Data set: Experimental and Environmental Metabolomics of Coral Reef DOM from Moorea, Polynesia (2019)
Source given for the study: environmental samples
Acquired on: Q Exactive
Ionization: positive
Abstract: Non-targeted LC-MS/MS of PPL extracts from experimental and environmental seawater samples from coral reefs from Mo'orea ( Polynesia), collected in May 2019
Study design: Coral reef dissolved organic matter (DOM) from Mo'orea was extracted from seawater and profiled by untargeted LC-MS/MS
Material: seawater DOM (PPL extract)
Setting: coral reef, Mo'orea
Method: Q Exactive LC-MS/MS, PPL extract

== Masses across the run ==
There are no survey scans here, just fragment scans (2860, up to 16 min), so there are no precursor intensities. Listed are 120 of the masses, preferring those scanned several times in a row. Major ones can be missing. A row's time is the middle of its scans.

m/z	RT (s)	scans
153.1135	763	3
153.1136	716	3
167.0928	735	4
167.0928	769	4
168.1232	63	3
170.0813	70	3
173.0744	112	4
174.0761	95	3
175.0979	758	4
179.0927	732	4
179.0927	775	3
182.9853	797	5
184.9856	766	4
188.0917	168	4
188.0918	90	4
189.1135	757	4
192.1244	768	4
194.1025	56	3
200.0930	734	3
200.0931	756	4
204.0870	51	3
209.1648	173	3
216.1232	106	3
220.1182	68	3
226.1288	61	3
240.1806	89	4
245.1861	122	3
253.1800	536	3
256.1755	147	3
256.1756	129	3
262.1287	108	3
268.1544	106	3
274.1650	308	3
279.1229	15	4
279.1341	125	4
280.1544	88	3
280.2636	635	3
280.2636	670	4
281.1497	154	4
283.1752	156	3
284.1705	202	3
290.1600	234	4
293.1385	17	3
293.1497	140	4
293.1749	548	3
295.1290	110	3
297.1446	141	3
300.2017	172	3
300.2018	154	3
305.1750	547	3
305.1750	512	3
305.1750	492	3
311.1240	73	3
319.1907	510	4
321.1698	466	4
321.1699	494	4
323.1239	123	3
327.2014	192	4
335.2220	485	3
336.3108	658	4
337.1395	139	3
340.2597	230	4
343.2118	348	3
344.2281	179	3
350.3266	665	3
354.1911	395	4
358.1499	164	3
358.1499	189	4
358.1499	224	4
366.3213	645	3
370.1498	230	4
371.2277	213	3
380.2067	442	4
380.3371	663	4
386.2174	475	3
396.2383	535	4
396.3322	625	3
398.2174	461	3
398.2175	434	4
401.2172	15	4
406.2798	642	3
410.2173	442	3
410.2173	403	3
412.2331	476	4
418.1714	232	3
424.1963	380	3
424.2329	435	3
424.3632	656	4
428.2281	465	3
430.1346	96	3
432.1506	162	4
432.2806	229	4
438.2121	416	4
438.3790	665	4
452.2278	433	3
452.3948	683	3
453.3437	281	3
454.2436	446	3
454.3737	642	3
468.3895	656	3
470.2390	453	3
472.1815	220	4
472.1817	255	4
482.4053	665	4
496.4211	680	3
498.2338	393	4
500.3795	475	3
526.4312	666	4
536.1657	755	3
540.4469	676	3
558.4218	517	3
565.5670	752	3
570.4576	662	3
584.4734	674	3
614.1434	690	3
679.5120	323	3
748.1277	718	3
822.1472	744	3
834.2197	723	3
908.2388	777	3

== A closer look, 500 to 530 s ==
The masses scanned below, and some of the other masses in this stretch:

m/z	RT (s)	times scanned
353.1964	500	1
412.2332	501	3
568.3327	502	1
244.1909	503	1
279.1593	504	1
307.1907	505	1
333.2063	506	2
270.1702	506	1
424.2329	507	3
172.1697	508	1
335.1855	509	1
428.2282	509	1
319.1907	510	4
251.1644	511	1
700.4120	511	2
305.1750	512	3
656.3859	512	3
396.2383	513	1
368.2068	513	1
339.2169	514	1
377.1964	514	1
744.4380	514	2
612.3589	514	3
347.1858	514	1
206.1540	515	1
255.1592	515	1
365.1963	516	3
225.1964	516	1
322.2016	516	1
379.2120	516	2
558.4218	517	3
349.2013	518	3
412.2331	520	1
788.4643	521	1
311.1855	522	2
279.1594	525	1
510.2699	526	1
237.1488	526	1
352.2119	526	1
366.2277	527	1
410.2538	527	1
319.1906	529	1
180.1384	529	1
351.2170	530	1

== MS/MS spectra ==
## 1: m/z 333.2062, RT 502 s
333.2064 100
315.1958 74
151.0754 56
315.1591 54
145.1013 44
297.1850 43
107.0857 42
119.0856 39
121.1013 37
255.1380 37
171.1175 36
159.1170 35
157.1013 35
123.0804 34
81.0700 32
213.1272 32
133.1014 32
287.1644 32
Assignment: Ion formula C20H29O4+; adduct and structure open. (p = 1.00).
Peak assignments: m/z 81.0700 C6H9+; m/z 107.0857 C8H11+; m/z 119.0856 C9H11+; m/z 121.1013 C9H13+; m/z 123.0804 C8H11O+; m/z 133.1014 C10H13+; m/z 145.1013 C11H13+; m/z 151.0754 C9H11O2+; m/z 157.1013 C12H13+; m/z 159.1170 C12H15+; m/z 171.1175 C13H15+; m/z 213.1272 C15H17O+; m/z 255.1380 C17H19O2+; m/z 287.1644 C18H23O3+; m/z 297.1850 C20H25O2+; m/z 315.1958 C20H27O3+; m/z 333.2064 C20H29O4+ (precursor)

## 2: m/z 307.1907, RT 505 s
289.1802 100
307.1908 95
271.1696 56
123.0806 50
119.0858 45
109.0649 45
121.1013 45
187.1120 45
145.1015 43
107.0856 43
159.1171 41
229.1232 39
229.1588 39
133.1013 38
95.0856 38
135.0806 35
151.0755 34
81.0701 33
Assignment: Level 3: related to the [M+H]+ ion of parthenolide, C=C1C(=O)OC2C1CCC(C)=CCCC1(C)OC21, with +C3H6O (+58.0419 Da). That gives C18H26O4 ([M+H]+). Treat the relationship as a lead only.
Peak assignments: m/z 81.0701 C6H9+; m/z 95.0856 C7H11+; m/z 107.0856 C8H11+; m/z 109.0649 C7H9O+; m/z 119.0858 C9H11+; m/z 121.1013 C9H13+; m/z 123.0806 C8H11O+; m/z 133.1013 C10H13+; m/z 145.1015 C11H13+; m/z 151.0755 C9H11O2+; m/z 159.1171 C12H15+; m/z 187.1120 C13H15O+; m/z 229.1232 C15H17O2+; m/z 229.1588 C16H21O+; m/z 271.1696 C18H23O2+; m/z 289.1802 C18H25O3+; m/z 307.1908 C18H27O4+ (precursor)

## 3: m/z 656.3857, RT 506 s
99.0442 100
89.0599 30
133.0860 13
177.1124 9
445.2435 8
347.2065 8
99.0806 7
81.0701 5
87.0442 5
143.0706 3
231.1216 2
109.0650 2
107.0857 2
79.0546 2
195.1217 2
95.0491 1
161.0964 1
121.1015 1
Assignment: C30H58NO14+; most likely C30H54O14 as [M+NH4]+. No structure assigned. (p = 0.97).
Peak assignments: m/z 81.0701 C6H9+; m/z 87.0442 C4H7O2+; m/z 89.0599 C4H9O2+; m/z 99.0442 C5H7O2+; m/z 99.0806 C6H11O+; m/z 133.0860 C6H13O3+; m/z 177.1124 C8H17O4+; m/z 347.2065 C17H31O7+

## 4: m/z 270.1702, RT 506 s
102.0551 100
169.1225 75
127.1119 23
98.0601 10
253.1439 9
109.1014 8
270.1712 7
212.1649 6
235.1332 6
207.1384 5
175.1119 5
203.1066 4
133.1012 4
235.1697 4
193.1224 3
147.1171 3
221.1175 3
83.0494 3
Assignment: Ion formula C14H24NO4+; adduct and structure open. (p = 1.00). Class: Carboxylic acids and derivatives.
Peak assignments: m/z 98.0601 C5H8NO+; m/z 102.0551 C4H8NO2+; m/z 109.1014 C8H13+; m/z 127.1119 C8H15O+; m/z 133.1012 C10H13+; m/z 169.1225 C10H17O2+; m/z 175.1119 C12H15O+; m/z 203.1066 C13H15O2+; m/z 207.1384 C13H19O2+; m/z 212.1649 C12H22NO2+; m/z 235.1332 C14H19O3+; m/z 253.1439 C14H21O4+; m/z 270.1712 C14H24NO4+ (precursor)

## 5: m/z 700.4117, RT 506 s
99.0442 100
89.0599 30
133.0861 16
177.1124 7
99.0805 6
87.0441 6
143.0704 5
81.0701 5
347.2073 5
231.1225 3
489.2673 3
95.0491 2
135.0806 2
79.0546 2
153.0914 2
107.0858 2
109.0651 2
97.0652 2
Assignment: C32H62NO15+; most likely C32H58O15 as [M+NH4]+. No structure assigned. (p = 0.97).
Peak assignments: m/z 81.0701 C6H9+; m/z 87.0441 C4H7O2+; m/z 89.0599 C4H9O2+; m/z 99.0442 C5H7O2+; m/z 99.0805 C6H11O+; m/z 133.0861 C6H13O3+; m/z 143.0704 C7H11O3+; m/z 177.1124 C8H17O4+; m/z 347.2073 C17H31O7+

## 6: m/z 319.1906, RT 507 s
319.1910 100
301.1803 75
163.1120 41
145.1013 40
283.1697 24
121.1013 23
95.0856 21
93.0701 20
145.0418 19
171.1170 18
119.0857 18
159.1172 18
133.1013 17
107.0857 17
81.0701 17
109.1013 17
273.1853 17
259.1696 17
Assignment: Ion formula C19H27O4+; adduct and structure open. (p = 1.00).
Peak assignments: m/z 81.0701 C6H9+; m/z 93.0701 C7H9+; m/z 95.0856 C7H11+; m/z 107.0857 C8H11+; m/z 109.1013 C8H13+; m/z 119.0857 C9H11+; m/z 121.1013 C9H13+; m/z 133.1013 C10H13+; m/z 145.1013 C11H13+; m/z 159.1172 C12H15+; m/z 163.1120 C11H15O+; m/z 171.1170 C13H15+; m/z 259.1696 C17H23O2+; m/z 273.1853 C18H25O2+; m/z 283.1697 C19H23O2+; m/z 301.1803 C19H25O3+; m/z 319.1910 C19H27O4+ (precursor)

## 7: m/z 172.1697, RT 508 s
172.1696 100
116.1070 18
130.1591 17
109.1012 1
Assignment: C10H22NO+; most likely C10H21NO as [M+H]+. No structure assigned. (p = 0.98). Class: Carboxylic acids and derivatives.
Ranked candidates for C10H21NO [M+H]+: 0.17 N,N-Dibutylacetamide, CCCCN(CCCC)C(C)=O; 0.83 something else
Peak assignments: m/z 109.1012 C8H13+; m/z 116.1070 C6H14NO+; m/z 130.1591 C8H20N+; m/z 172.1696 C10H22NO+ (precursor)

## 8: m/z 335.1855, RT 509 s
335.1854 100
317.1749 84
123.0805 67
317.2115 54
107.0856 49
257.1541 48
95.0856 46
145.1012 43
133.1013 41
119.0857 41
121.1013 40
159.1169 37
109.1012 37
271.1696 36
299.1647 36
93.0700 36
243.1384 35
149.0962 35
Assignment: Ion formula C19H27O5+; adduct and structure open. (p = 1.00).
Peak assignments: m/z 93.0700 C7H9+; m/z 95.0856 C7H11+; m/z 107.0856 C8H11+; m/z 109.1012 C8H13+; m/z 119.0857 C9H11+; m/z 121.1013 C9H13+; m/z 123.0805 C8H11O+; m/z 133.1013 C10H13+; m/z 145.1012 C11H13+; m/z 149.0962 C10H13O+; m/z 159.1169 C12H15+; m/z 243.1384 C16H19O2+; m/z 257.1541 C17H21O2+; m/z 271.1696 C18H23O2+; m/z 299.1647 C19H23O3+; m/z 317.1749 C19H25O4+; m/z 335.1854 C19H27O5+ (precursor)

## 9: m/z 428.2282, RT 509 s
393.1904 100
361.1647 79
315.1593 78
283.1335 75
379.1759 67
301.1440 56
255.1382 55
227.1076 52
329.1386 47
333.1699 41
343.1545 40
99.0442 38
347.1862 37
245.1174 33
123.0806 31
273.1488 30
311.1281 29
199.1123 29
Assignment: C21H34NO8+; most likely C21H30O8 as [M+NH4]+. No structure assigned. (p = 0.98).
Peak assignments: m/z 99.0442 C5H7O2+; m/z 123.0806 C8H11O+; m/z 199.1123 C14H15O+; m/z 227.1076 C15H15O2+; m/z 283.1335 C18H19O3+; m/z 301.1440 C18H21O4+; m/z 311.1281 C19H19O4+; m/z 315.1593 C19H23O4+; m/z 329.1386 C19H21O5+; m/z 333.1699 C19H25O5+; m/z 343.1545 C20H23O5+; m/z 347.1862 C20H27O5+; m/z 361.1647 C20H25O6+; m/z 379.1759 C20H27O7+; m/z 393.1904 C21H29O7+

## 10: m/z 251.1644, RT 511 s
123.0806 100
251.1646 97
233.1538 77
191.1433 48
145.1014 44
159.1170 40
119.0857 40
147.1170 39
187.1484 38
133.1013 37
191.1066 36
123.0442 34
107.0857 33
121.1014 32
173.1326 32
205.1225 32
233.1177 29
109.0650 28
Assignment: C15H23O3+; most likely C15H22O3 as [M+H]+. No structure assigned. (p = 0.79).
Peak assignments: m/z 107.0857 C8H11+; m/z 109.0650 C7H9O+; m/z 119.0857 C9H11+; m/z 121.1014 C9H13+; m/z 123.0442 C7H7O2+; m/z 123.0806 C8H11O+; m/z 133.1013 C10H13+; m/z 145.1014 C11H13+; m/z 147.1170 C11H15+; m/z 159.1170 C12H15+; m/z 173.1326 C13H17+; m/z 187.1484 C14H19+; m/z 191.1066 C12H15O2+; m/z 191.1433 C13H19O+; m/z 205.1225 C13H17O2+; m/z 233.1538 C15H21O2+; m/z 251.1646 C15H23O3+ (precursor)

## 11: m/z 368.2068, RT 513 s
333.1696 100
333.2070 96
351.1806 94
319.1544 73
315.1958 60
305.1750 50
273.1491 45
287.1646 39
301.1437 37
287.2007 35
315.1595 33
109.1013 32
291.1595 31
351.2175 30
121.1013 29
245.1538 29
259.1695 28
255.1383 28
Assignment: C19H30NO6+; most likely C19H26O6 as [M+NH4]+. No structure assigned. (p = 0.95).
Peak assignments: m/z 109.1013 C8H13+; m/z 121.1013 C9H13+; m/z 245.1538 C16H21O2+; m/z 255.1383 C17H19O2+; m/z 259.1695 C17H23O2+; m/z 273.1491 C17H21O3+; m/z 287.1646 C18H23O3+; m/z 291.1595 C17H23O4+; m/z 301.1437 C18H21O4+; m/z 305.1750 C18H25O4+; m/z 315.1595 C19H23O4+; m/z 319.1544 C18H23O5+; m/z 333.1696 C19H25O5+; m/z 351.1806 C19H27O6+

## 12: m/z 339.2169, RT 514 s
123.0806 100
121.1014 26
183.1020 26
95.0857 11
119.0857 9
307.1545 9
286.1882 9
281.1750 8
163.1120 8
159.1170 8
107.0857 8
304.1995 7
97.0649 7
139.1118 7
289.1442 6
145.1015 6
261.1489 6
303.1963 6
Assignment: Ion formula C19H31O5+; adduct and structure open. (p = 1.00).
Peak assignments: m/z 95.0857 C7H11+; m/z 97.0649 C6H9O+; m/z 107.0857 C8H11+; m/z 119.0857 C9H11+; m/z 121.1014 C9H13+; m/z 123.0806 C8H11O+; m/z 139.1118 C9H15O+; m/z 145.1015 C11H13+; m/z 159.1170 C12H15+; m/z 163.1120 C11H15O+; m/z 183.1020 C10H15O3+; m/z 261.1489 C16H21O3+; m/z 281.1750 C16H25O4+; m/z 303.1963 C19H27O3+

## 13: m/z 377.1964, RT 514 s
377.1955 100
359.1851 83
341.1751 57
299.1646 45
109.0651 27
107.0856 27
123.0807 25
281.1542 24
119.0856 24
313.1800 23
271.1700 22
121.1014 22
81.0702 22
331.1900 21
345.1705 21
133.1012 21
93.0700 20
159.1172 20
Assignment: Ion formula C21H29O6+; adduct and structure open. (p = 1.00).
Peak assignments: m/z 81.0702 C6H9+; m/z 93.0700 C7H9+; m/z 107.0856 C8H11+; m/z 109.0651 C7H9O+; m/z 119.0856 C9H11+; m/z 121.1014 C9H13+; m/z 123.0807 C8H11O+; m/z 133.1012 C10H13+; m/z 159.1172 C12H15+; m/z 271.1700 C18H23O2+; m/z 281.1542 C19H21O2+; m/z 299.1646 C19H23O3+; m/z 313.1800 C20H25O3+; m/z 331.1900 C20H27O4+; m/z 341.1751 C21H25O4+; m/z 345.1705 C20H25O5+; m/z 359.1851 C21H27O5+; m/z 377.1955 C21H29O6+ (precursor)

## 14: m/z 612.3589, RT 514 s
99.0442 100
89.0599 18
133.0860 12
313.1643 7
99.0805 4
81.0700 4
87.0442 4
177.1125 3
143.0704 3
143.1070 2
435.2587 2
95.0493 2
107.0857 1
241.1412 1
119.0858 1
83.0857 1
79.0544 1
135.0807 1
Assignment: C28H54NO13+; most likely C28H50O13 as [M+NH4]+. No structure assigned. (p = 0.99). Class: Carboxylic acids and derivatives.
Peak assignments: m/z 89.0599 C4H9O2+; m/z 99.0442 C5H7O2+; m/z 99.0805 C6H11O+; m/z 133.0860 C6H13O3+; m/z 313.1643 C16H25O6+

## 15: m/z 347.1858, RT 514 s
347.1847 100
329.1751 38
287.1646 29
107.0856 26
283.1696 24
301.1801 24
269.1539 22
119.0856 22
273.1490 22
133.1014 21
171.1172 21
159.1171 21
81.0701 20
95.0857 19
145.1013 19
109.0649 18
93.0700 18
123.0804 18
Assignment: Ion formula C20H27O5+; adduct and structure open. (p = 1.00).
Peak assignments: m/z 81.0701 C6H9+; m/z 93.0700 C7H9+; m/z 95.0857 C7H11+; m/z 107.0856 C8H11+; m/z 109.0649 C7H9O+; m/z 119.0856 C9H11+; m/z 123.0804 C8H11O+; m/z 133.1014 C10H13+; m/z 145.1013 C11H13+; m/z 159.1171 C12H15+; m/z 171.1172 C13H15+; m/z 269.1539 C18H21O2+; m/z 273.1490 C17H21O3+; m/z 283.1696 C19H23O2+; m/z 287.1646 C18H23O3+; m/z 301.1801 C19H25O3+; m/z 329.1751 C20H25O4+; m/z 347.1847 C20H27O5+ (precursor)

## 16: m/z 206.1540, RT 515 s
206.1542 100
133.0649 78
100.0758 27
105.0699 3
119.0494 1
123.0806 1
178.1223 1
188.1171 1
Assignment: C13H20NO+; most likely C13H19NO as [M+H]+. No structure assigned. (p = 0.99).
Peak assignments: m/z 100.0758 C5H10NO+; m/z 133.0649 C9H9O+; m/z 206.1542 C13H20NO+ (precursor)

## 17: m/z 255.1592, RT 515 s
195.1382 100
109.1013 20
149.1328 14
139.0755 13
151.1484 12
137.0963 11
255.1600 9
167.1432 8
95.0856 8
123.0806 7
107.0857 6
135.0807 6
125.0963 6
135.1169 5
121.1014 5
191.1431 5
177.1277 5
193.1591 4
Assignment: Ion formula C14H23O4+; adduct and structure open. (p = 0.99).
Peak assignments: m/z 95.0856 C7H11+; m/z 107.0857 C8H11+; m/z 109.1013 C8H13+; m/z 121.1014 C9H13+; m/z 123.0806 C8H11O+; m/z 125.0963 C8H13O+; m/z 135.0807 C9H11O+; m/z 135.1169 C10H15+; m/z 137.0963 C9H13O+; m/z 139.0755 C8H11O2+; m/z 149.1328 C11H17+; m/z 151.1484 C11H19+; m/z 167.1432 C11H19O+; m/z 177.1277 C12H17O+; m/z 191.1431 C13H19O+; m/z 193.1591 C13H21O+; m/z 195.1382 C12H19O2+; m/z 255.1600 C14H23O4+ (precursor)

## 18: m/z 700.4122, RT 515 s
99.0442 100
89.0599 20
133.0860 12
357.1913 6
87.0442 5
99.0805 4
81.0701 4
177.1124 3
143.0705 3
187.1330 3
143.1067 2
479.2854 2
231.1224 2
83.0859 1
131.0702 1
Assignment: C32H62NO15+; most likely C32H58O15 as [M+NH4]+. No structure assigned. (p = 0.99).
Peak assignments: m/z 81.0701 C6H9+; m/z 87.0442 C4H7O2+; m/z 89.0599 C4H9O2+; m/z 99.0442 C5H7O2+; m/z 99.0805 C6H11O+; m/z 133.0860 C6H13O3+; m/z 357.1913 C18H29O7+

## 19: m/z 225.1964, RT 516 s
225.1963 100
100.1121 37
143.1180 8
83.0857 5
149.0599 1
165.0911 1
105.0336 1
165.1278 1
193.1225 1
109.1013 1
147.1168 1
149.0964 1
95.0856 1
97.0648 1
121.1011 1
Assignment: Dicyclohexylurea, O=C(NC1CCCCC1)NC1CCCCC1; C13H24N2O, [M+H]+. No standard was run. (p = 0.97). Class: Organic carbonic acids and derivatives.
Ranked candidates for C13H24N2O [M+H]+: 0.97 Dicyclohexylurea, O=C(NC1CCCCC1)NC1CCCCC1; 0.03 something else
Peak assignments: m/z 83.0857 C6H11+ (*C1CCCCC1); m/z 100.1121 C6H14N+ (*NC1CCCCC1); m/z 143.1180 C7H15N2O+ (*NC(=O)NC1CCCCC1); m/z 225.1963 C13H25N2O+ (precursor)

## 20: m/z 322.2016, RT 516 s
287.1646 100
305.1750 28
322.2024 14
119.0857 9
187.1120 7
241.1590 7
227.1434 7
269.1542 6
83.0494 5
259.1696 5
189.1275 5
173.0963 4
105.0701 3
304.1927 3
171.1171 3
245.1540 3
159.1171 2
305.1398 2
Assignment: Level 3: related to the [M+NH4]+ ion of Psilostachyin B, C=C1C(=O)OC2C1CCC(C)=C1CCC(=O)OC12C, with +C3H6 (+42.0470 Da). So [M+NH4]+ of C18H24O4. The scaffold is a hypothesis.
Peak assignments: m/z 105.0701 C8H9+; m/z 119.0857 C9H11+; m/z 159.1171 C12H15+; m/z 171.1171 C13H15+; m/z 187.1120 C13H15O+; m/z 189.1275 C13H17O+; m/z 227.1434 C16H19O+; m/z 241.1590 C17H21O+; m/z 245.1540 C16H21O2+; m/z 259.1696 C17H23O2+; m/z 269.1542 C18H21O2+; m/z 287.1646 C18H23O3+; m/z 305.1750 C18H25O4+; m/z 322.2024 C18H28NO4+ (precursor)

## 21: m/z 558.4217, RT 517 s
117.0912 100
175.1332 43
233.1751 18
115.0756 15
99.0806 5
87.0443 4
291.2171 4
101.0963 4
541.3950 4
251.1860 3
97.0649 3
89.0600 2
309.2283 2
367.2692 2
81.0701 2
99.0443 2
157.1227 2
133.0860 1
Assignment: Tentatively PPG (9), CC(O)COC(C)COC(C)COC(C)COC(C)COC(C)COC(C)COC(C)COC(C)CO (C27H56O10, [M+NH4]+). (p = 0.67). Class: Organooxygen compounds.
Ranked candidates for C27H56O10 [M+NH4]+: 0.67 PPG (9), CC(O)COC(C)COC(C)COC(C)COC(C)COC(C)COC(C)COC(C)COC(C)CO; 0.33 something else
Peak assignments: m/z 87.0443 C4H7O2+; m/z 99.0806 C6H11O+; m/z 101.0963 C6H13O+; m/z 115.0756 C6H11O2+; m/z 117.0912 C6H13O2+; m/z 175.1332 C9H19O3+; m/z 233.1751 C12H25O4+; m/z 291.2171 C15H31O5+

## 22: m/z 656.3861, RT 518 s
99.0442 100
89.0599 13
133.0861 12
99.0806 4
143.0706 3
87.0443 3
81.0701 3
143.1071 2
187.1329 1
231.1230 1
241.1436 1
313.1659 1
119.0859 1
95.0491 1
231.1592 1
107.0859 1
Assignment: C30H58NO14+; most likely C30H54O14 as [M+NH4]+. No structure assigned. (p = 0.99). Class: Carboxylic acids and derivatives.
Peak assignments: m/z 89.0599 C4H9O2+; m/z 99.0442 C5H7O2+; m/z 99.0806 C6H11O+; m/z 133.0861 C6H13O3+

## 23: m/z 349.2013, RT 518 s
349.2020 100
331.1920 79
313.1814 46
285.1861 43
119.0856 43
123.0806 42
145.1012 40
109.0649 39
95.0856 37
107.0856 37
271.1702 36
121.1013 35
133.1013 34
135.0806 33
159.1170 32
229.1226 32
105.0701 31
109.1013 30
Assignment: Ion formula C20H29O5+; adduct and structure open. (p = 1.00).
Peak assignments: m/z 95.0856 C7H11+; m/z 105.0701 C8H9+; m/z 107.0856 C8H11+; m/z 109.0649 C7H9O+; m/z 109.1013 C8H13+; m/z 119.0856 C9H11+; m/z 121.1013 C9H13+; m/z 123.0806 C8H11O+; m/z 133.1013 C10H13+; m/z 135.0806 C9H11O+; m/z 145.1012 C11H13+; m/z 159.1170 C12H15+; m/z 229.1226 C15H17O2+; m/z 271.1702 C18H23O2+; m/z 285.1861 C19H25O2+; m/z 313.1814 C20H25O3+; m/z 331.1920 C20H27O4+; m/z 349.2020 C20H29O5+ (precursor)

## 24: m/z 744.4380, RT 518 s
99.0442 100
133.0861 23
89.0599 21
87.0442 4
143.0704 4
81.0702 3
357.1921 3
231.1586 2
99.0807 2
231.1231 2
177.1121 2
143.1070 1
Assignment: C34H66NO16+; most likely C34H62O16 as [M+NH4]+. No structure assigned. (p = 0.99).
Peak assignments: m/z 87.0442 C4H7O2+; m/z 89.0599 C4H9O2+; m/z 99.0442 C5H7O2+; m/z 133.0861 C6H13O3+

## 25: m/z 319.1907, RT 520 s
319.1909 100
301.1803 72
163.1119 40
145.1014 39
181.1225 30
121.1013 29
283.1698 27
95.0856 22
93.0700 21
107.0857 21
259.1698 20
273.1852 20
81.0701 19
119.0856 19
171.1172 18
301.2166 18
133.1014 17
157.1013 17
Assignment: Ion formula C19H27O4+; adduct and structure open. (p = 1.00).
Peak assignments: m/z 81.0701 C6H9+; m/z 93.0700 C7H9+; m/z 95.0856 C7H11+; m/z 107.0857 C8H11+; m/z 119.0856 C9H11+; m/z 121.1013 C9H13+; m/z 133.1014 C10H13+; m/z 145.1014 C11H13+; m/z 157.1013 C12H13+; m/z 163.1119 C11H15O+; m/z 171.1172 C13H15+; m/z 181.1225 C11H17O2+; m/z 259.1698 C17H23O2+; m/z 273.1852 C18H25O2+; m/z 283.1698 C19H23O2+; m/z 301.1803 C19H25O3+; m/z 319.1909 C19H27O4+ (precursor)

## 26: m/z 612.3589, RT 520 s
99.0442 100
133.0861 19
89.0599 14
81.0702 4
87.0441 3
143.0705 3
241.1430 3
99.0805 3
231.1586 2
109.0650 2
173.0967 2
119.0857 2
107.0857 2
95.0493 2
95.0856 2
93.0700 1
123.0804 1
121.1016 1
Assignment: C28H54NO13+; most likely C28H50O13 as [M+NH4]+. No structure assigned. (p = 0.96).
Peak assignments: m/z 89.0599 C4H9O2+; m/z 99.0442 C5H7O2+; m/z 133.0861 C6H13O3+

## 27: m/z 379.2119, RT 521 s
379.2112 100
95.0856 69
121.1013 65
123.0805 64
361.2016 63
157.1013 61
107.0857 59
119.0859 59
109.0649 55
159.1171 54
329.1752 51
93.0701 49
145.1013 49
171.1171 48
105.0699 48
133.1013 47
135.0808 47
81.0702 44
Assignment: C21H31O6+; most likely C21H30O6 as [M+H]+. No structure assigned. (p = 0.86).
Peak assignments: m/z 81.0702 C6H9+; m/z 93.0701 C7H9+; m/z 95.0856 C7H11+; m/z 105.0699 C8H9+; m/z 107.0857 C8H11+; m/z 109.0649 C7H9O+; m/z 119.0859 C9H11+; m/z 121.1013 C9H13+; m/z 123.0805 C8H11O+; m/z 133.1013 C10H13+; m/z 135.0808 C9H11O+; m/z 145.1013 C11H13+; m/z 157.1013 C12H13+; m/z 159.1171 C12H15+; m/z 171.1171 C13H15+; m/z 329.1752 C20H25O4+; m/z 361.2016 C21H29O5+; m/z 379.2112 C21H31O6+ (precursor)

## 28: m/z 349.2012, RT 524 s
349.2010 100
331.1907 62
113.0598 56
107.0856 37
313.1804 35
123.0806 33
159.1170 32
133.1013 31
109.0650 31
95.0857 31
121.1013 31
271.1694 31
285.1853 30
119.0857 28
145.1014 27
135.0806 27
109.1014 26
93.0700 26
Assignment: Ion formula C20H29O5+; adduct and structure open. (p = 1.00).
Peak assignments: m/z 93.0700 C7H9+; m/z 95.0857 C7H11+; m/z 107.0856 C8H11+; m/z 109.0650 C7H9O+; m/z 109.1014 C8H13+; m/z 113.0598 C6H9O2+; m/z 119.0857 C9H11+; m/z 121.1013 C9H13+; m/z 123.0806 C8H11O+; m/z 133.1013 C10H13+; m/z 135.0806 C9H11O+; m/z 145.1014 C11H13+; m/z 159.1170 C12H15+; m/z 271.1694 C18H23O2+; m/z 285.1853 C19H25O2+; m/z 313.1804 C20H25O3+; m/z 331.1907 C20H27O4+; m/z 349.2010 C20H29O5+ (precursor)

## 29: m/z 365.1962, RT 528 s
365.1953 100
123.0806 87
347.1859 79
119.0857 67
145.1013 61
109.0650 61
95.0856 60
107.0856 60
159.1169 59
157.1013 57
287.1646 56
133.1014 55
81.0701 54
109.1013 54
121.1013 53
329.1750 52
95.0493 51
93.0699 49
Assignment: Ion formula C20H29O6+; adduct and structure open. (p = 1.00).
Peak assignments: m/z 81.0701 C6H9+; m/z 93.0699 C7H9+; m/z 95.0493 C6H7O+; m/z 95.0856 C7H11+; m/z 107.0856 C8H11+; m/z 109.0650 C7H9O+; m/z 109.1013 C8H13+; m/z 119.0857 C9H11+; m/z 121.1013 C9H13+; m/z 123.0806 C8H11O+; m/z 133.1014 C10H13+; m/z 145.1013 C11H13+; m/z 157.1013 C12H13+; m/z 159.1169 C12H15+; m/z 287.1646 C18H23O3+; m/z 329.1750 C20H25O4+; m/z 347.1859 C20H27O5+; m/z 365.1953 C20H29O6+ (precursor)

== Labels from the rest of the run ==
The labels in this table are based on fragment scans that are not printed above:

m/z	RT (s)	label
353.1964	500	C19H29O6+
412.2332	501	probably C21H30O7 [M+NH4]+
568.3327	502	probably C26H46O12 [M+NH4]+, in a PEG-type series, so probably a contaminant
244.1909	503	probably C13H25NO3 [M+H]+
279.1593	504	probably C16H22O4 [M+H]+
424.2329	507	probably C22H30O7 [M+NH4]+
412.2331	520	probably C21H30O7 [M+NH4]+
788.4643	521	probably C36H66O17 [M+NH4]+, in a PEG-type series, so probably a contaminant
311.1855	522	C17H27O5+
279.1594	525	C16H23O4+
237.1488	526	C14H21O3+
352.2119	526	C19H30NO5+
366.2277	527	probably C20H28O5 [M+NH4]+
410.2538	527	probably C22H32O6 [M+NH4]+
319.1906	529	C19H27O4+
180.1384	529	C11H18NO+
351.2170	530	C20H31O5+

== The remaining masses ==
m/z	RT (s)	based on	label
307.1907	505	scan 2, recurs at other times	probably C18H26O4 [M+H]+ (perhaps background, or a peak's tail)
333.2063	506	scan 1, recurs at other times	C20H29O4+ (perhaps background, or a peak's tail)
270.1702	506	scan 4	C14H24NO4+
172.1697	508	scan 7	probably C10H21NO [M+H]+
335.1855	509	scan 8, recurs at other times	C19H27O5+ (perhaps background, or a peak's tail)
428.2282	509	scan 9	probably C21H30O8 [M+NH4]+
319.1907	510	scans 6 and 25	C19H27O4+
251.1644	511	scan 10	probably C15H22O3 [M+H]+
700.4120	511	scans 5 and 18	probably C32H58O15 [M+NH4]+, in a PEG-type series, so probably a contaminant
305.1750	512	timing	probably [M+H]+ of the molecule that gives 322.2016 (C18H24O4)
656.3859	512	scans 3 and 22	probably C30H54O14 [M+NH4]+, in a PEG-type series, so probably a contaminant
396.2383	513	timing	probably [M+NH4]+ of the molecule that gives 379.2120 (C21H30O6)
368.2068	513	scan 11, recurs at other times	probably C19H26O6 [M+NH4]+ (perhaps background, or a peak's tail)
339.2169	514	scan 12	C19H31O5+
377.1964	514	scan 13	C21H29O6+
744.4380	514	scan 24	probably C34H62O16 [M+NH4]+, in a PEG-type series, so probably a contaminant
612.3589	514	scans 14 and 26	probably C28H50O13 [M+NH4]+, in a PEG-type series, so probably a contaminant
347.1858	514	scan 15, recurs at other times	C20H27O5+ (perhaps background, or a peak's tail)
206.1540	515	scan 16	probably C13H19NO [M+H]+
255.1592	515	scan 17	C14H23O4+
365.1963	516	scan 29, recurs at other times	C20H29O6+ (perhaps background, or a peak's tail)
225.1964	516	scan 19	Dicyclohexylurea, C13H24N2O [M+H]+, usually a lab contaminant
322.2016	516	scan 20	probably C18H24O4 [M+NH4]+
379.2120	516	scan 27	probably C21H30O6 [M+H]+
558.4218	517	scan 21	tentatively PPG (9), C27H56O10 [M+NH4]+, usually a lab contaminant
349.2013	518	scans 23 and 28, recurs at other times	C20H29O5+ (perhaps background, or a peak's tail)
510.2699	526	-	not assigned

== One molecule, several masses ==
- At 516 s, 2 masses probably come from one molecule, C18H24O4: 322.2016 [M+NH4]+ and 305.1750 [M+H]+.
- At 516 s, 2 masses probably come from one molecule, C21H30O6: 379.2120 [M+H]+ and 396.2383 [M+NH4]+.